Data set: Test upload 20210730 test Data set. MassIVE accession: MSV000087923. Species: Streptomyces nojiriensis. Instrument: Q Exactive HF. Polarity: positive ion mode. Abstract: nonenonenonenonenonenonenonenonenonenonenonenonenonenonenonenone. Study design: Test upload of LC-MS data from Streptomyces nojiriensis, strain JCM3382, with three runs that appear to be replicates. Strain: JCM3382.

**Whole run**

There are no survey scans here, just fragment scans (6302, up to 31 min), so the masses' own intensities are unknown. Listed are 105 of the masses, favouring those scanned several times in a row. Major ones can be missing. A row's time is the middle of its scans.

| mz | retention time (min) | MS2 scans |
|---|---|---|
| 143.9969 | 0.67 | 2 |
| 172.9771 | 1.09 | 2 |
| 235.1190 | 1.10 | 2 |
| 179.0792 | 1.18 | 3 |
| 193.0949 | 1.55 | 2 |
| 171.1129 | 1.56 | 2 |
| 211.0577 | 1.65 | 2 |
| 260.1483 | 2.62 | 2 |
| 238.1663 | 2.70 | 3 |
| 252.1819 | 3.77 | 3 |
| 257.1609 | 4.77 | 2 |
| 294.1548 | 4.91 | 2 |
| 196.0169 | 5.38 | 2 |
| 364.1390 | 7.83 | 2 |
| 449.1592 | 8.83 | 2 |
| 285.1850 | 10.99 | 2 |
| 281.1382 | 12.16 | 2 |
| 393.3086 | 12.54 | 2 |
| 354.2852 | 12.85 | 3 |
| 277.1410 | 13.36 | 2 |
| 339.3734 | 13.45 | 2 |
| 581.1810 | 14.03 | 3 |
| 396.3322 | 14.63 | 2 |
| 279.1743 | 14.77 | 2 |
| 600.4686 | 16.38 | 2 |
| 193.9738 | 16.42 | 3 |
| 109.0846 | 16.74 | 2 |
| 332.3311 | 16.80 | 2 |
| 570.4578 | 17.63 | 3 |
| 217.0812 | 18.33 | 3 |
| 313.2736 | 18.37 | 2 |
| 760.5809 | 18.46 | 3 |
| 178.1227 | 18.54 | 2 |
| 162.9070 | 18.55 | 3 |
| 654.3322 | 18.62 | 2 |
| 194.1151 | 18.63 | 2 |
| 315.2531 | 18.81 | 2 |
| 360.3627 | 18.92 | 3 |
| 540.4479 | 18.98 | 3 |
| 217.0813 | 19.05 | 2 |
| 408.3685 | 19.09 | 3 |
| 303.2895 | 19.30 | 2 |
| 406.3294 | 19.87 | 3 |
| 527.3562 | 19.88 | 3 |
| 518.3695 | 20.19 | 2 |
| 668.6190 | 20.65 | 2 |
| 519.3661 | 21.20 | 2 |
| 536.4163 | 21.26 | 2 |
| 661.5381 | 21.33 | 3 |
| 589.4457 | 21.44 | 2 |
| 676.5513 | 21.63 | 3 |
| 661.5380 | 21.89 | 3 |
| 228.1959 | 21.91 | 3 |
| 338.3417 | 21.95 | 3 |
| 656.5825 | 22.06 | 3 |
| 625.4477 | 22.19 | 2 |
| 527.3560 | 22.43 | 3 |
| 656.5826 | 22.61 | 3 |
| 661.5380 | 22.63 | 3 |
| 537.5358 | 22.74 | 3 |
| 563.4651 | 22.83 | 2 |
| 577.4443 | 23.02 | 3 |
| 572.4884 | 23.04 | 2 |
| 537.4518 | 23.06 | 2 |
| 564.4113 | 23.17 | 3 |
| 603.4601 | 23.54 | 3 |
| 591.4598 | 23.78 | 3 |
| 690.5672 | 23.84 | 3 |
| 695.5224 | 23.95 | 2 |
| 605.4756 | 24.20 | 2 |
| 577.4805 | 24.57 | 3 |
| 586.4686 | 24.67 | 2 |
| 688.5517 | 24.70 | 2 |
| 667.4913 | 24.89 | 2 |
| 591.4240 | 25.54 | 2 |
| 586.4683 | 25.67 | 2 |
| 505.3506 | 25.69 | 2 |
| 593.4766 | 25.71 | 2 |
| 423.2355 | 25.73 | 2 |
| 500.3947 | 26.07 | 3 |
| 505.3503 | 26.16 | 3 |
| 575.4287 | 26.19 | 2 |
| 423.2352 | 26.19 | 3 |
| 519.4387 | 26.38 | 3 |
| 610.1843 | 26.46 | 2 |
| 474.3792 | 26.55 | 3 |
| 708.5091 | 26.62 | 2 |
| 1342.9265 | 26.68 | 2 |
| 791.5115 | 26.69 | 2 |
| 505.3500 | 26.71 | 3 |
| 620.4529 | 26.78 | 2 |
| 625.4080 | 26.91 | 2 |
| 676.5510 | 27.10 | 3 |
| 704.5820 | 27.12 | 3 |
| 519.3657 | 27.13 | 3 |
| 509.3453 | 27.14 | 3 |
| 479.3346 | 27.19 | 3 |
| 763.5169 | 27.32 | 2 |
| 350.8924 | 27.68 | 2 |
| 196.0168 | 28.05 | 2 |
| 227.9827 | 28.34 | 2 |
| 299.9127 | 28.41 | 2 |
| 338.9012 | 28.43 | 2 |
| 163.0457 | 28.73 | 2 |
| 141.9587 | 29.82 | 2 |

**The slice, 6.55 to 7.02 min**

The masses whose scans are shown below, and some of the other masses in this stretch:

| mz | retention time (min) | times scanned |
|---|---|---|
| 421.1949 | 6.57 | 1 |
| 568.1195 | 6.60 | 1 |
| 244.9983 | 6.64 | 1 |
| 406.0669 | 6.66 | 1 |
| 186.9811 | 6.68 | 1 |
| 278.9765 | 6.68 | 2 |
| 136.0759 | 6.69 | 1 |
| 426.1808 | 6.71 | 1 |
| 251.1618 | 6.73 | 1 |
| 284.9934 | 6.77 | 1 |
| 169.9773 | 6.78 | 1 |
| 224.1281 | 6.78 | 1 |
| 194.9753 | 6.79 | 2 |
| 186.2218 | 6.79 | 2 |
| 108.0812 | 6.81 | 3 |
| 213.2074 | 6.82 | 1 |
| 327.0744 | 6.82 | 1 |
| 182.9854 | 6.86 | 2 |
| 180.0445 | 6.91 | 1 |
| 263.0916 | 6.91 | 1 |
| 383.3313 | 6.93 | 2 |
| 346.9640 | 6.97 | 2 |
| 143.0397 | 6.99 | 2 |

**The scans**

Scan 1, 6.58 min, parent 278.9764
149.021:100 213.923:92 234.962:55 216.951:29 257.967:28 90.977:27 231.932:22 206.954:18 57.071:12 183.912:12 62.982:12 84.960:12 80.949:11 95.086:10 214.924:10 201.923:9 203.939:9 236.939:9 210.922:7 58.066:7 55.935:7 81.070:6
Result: Likely inorganic or metal-containing ion. (p = 0.80)

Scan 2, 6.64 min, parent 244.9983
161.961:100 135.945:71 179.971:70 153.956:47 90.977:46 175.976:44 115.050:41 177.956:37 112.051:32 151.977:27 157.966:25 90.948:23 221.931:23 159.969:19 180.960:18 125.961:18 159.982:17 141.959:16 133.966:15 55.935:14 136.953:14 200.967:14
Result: Likely inorganic or metal-containing ion. (p = 0.80)

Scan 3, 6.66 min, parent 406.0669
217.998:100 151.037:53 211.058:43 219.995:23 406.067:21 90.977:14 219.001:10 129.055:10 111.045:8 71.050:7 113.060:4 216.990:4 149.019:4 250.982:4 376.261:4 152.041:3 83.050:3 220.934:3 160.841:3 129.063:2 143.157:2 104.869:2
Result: By mass alone: 129.055 C6H9O3+, 111.045 C6H7O2+.

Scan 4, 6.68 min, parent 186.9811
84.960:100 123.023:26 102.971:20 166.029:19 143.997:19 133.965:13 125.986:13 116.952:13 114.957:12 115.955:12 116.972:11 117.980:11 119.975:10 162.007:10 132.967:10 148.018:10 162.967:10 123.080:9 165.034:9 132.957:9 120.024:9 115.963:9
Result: Likely inorganic or metal-containing ion. (p = 0.80)

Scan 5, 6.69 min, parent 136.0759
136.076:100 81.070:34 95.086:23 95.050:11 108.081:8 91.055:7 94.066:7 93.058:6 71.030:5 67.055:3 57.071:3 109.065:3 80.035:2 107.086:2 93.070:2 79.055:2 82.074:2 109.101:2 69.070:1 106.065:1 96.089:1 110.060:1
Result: The ion is C8H10NO+. (p = 0.96).
Assigned peaks: 67.055 = C5H7+ (loss of C3H3NO); 69.070 = C5H9+ (loss of C3HNO); 79.055 = C6H7+ (loss of C2H3NO); 81.070 = C6H9+ (loss of C2HNO); 91.055 = C7H7+ (loss of CH3NO); 93.058 = C6H7N+•; 93.070 = C7H9+ (loss of HNCO); 94.066 = C6H8N+ (loss of C2H2O); 95.050 = C6H7O+ (loss of C2H3N); 108.081 = C7H10N+ (loss of CO); 109.065 = C7H9O+ (loss of HCN); 136.076 = precursor

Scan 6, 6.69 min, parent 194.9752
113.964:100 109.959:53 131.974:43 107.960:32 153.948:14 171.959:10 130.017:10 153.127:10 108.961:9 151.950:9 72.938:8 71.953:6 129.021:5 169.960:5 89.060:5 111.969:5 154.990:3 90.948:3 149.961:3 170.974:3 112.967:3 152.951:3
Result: Likely inorganic or metal-containing ion. (p = 0.80)

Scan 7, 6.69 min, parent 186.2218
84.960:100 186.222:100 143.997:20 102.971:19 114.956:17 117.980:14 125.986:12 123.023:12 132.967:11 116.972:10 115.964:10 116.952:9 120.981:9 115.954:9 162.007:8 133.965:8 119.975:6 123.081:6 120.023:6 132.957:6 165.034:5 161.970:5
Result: Best ion formula, uncertain: C12H28N+. The call may need more than this one scan. Some main peaks are unassigned, so the spectrum may be mixed.

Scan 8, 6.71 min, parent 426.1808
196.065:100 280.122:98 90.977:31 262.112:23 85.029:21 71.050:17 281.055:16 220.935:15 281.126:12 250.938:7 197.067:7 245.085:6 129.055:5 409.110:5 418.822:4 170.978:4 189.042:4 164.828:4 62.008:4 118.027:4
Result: Likely formula C18H27N5O5S ([M+H]+, ion C18H28N5O5S+). (p = 0.80).
Assigned peaks: 71.050 = C4H7O+; 85.029 = C4H5O2+; 129.055 = C6H9O3+; 189.042 = C8H5N4O2+

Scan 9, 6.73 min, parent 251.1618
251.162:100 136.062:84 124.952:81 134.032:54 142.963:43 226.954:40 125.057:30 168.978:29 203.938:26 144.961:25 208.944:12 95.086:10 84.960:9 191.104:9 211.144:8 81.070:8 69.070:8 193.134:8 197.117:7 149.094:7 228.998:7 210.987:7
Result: By mass alone: 136.062 C5H6N5+, 95.086 C7H11+, 81.070 C6H9+, 69.070 C5H9+. Commonly read as 136.062 (protonated adenine), though other structures fit.

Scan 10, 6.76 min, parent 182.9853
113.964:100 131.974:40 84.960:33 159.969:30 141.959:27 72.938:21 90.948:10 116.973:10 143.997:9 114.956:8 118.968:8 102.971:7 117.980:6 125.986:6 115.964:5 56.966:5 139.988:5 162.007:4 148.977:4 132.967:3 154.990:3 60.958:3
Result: Likely inorganic or metal-containing ion. (p = 0.80)

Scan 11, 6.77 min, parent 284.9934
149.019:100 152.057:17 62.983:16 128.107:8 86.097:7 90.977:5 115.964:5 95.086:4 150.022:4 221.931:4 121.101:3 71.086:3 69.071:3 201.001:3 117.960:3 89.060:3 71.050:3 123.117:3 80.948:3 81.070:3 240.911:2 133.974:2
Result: Unknown.

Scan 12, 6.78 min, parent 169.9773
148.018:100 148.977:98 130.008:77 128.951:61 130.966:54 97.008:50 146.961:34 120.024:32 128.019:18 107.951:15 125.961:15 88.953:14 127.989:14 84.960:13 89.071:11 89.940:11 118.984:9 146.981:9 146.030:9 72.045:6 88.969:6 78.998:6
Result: Probably not a sample metabolite as such: iron adduct ion, FeC4H6N2O2+. (p = 0.97)

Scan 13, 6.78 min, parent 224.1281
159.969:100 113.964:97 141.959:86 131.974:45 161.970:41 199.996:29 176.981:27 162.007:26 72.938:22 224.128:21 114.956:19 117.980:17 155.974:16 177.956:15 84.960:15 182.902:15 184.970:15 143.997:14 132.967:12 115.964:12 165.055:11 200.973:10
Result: Best ion formula, uncertain: C12H18NO3+. The call may need more than this one scan. Some main peaks are unassigned, so the spectrum may be mixed.

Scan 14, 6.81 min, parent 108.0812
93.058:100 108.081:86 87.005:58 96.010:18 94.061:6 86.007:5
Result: [M+H]+ of C7H9N; probably N-Methylaniline, CNc1ccccc1 or a near isomer. (p = 0.83). Class: Organonitrogen compounds.
Ranked candidates for C7H9N [M+H]+: N-Methylaniline, CNc1ccccc1 (0.29); something else (0.71)
Assigned peaks: 93.058 = C6H7N+•; 108.081 = precursor

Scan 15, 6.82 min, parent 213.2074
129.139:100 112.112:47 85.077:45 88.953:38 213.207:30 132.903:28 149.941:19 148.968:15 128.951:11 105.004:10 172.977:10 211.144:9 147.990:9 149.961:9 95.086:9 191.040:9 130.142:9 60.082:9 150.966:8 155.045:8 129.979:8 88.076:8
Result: Best ion formula, uncertain: C11H25N4+. The call may need more than this one scan. (p = 0.80).
Assigned peaks: 60.082 = C3H10N+; 85.077 = C4H9N2+; 95.086 = C7H11+; 112.112 = C7H14N+; 129.139 = C7H17N2+ (loss of C4H8N2); 213.207 = precursor

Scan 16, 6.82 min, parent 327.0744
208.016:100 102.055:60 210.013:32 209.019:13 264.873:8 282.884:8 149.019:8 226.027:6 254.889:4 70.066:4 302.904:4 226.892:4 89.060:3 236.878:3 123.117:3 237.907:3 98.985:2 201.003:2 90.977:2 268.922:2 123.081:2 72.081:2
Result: Best ion formula, uncertain: C14H16ClN2O5+. (p = 0.60).
Assigned peaks: 70.066 = C4H8N+; 102.055 = C4H8NO2+; 149.019 = C3H5N2O5+; 208.016 = C10H7ClNO2+; 226.027 = C10H9ClNO3+

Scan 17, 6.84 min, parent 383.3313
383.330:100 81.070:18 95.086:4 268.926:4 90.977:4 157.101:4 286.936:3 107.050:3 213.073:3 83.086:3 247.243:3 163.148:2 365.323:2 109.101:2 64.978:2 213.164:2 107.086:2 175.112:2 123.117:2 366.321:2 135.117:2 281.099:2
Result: Likely formula C27H42O ([M+H]+, ion C27H43O+). (p = 0.72). Class: Steroids and steroid derivatives.
Ranked candidates for C27H42O [M+H]+: 3,5-cholestadien-7-one, CC(C)CCCC(C)C1CCC2C3C(=O)C=C4C=CCCC4(C)C3CCC12C (0.26); CC(C)CCCC(C)C1CCC2C3C=CC4=CC(O)C=CC4(C)C3CCC12C (0.16); CC(C)CCCC(C)C1CCC2C3C(C=O)=C4C=CCCC4(C)C3CCC12C (0.05); CC(C)CCCC(C)C1CCC2C3CC(=O)C4=CC=CCC4(C)C3CCC12C (0.05); something else (0.48)
Assigned peaks: 81.070 = C6H9+; 83.086 = C6H11+; 95.086 = C7H11+; 107.050 = C7H7O+; 107.086 = C8H11+; 109.101 = C8H13+; 123.117 = C9H15+; 135.117 = C10H15+; 157.101 = C12H13+; 163.148 = C12H19+; 175.112 = C12H15O+; 213.164 = C16H21+; 247.243 = C18H31+; 383.330 = precursor

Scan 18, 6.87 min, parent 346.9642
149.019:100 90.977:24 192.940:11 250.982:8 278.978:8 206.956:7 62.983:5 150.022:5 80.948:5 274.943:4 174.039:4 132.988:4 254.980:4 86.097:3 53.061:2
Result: Likely inorganic or metal-containing ion. (p = 0.80)

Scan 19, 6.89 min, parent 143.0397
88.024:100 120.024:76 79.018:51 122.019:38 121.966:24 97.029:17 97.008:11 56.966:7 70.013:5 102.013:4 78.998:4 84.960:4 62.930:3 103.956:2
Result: No annotation.

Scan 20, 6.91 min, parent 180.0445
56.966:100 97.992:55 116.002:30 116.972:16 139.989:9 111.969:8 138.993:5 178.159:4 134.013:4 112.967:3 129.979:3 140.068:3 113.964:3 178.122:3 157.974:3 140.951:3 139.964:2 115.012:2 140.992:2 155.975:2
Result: Probably not a sample metabolite as such: calcium adduct ion, CaC6H10N3O+. (p = 0.52)

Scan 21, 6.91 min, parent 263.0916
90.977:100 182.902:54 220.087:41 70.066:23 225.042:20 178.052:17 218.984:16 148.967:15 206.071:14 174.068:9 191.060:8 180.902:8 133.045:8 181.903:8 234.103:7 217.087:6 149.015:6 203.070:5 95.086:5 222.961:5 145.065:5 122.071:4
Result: Precursor loses HNCO to 220.087. By mass alone: 95.086 C7H11+.

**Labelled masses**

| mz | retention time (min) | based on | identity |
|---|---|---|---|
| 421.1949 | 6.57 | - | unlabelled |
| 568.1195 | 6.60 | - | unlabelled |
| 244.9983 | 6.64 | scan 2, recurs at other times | probably an inorganic or metal-containing ion (perhaps background, or a peak's tail) |
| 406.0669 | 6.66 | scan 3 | unlabelled |
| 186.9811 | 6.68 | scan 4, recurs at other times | probably an inorganic or metal-containing ion (perhaps background, or a peak's tail) |
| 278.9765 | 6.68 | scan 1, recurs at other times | probably an inorganic or metal-containing ion (perhaps background, or a peak's tail) |
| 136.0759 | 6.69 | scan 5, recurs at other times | C8H10NO+ (perhaps background, or a peak's tail) |
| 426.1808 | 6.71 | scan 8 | probably C18H27N5O5S [M+H]+ |
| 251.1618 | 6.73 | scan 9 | unlabelled |
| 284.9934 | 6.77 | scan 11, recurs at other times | unlabelled (perhaps background, or a peak's tail) |
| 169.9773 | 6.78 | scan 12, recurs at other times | probably an iron adduct ion (perhaps background, or a peak's tail) |
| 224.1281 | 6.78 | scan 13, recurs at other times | tentatively C12H18NO3+ (the spectrum may be mixed) (perhaps background, or a peak's tail) |
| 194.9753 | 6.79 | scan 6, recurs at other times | probably an inorganic or metal-containing ion (perhaps background, or a peak's tail) |
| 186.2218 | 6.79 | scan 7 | tentatively C12H28N+ (the spectrum may be mixed) |
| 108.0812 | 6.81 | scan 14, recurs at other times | likely N-Methylaniline or an isomer, C7H9N [M+H]+ (perhaps background, or a peak's tail) |
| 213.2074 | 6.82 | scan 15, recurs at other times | tentatively C11H25N4+ (perhaps background, or a peak's tail) |
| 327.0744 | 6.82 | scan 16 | tentatively C14H16ClN2O5+ |
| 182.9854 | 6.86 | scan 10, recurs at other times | probably an inorganic or metal-containing ion (perhaps background, or a peak's tail) |
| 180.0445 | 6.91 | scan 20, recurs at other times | probably a calcium adduct ion (perhaps background, or a peak's tail) |
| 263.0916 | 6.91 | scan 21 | unlabelled |
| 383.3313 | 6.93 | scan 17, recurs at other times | probably C27H42O [M+H]+ (perhaps background, or a peak's tail) |
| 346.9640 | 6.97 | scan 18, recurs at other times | probably an inorganic or metal-containing ion (perhaps background, or a peak's tail) |
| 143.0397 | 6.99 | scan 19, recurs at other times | unlabelled (perhaps background, or a peak's tail) |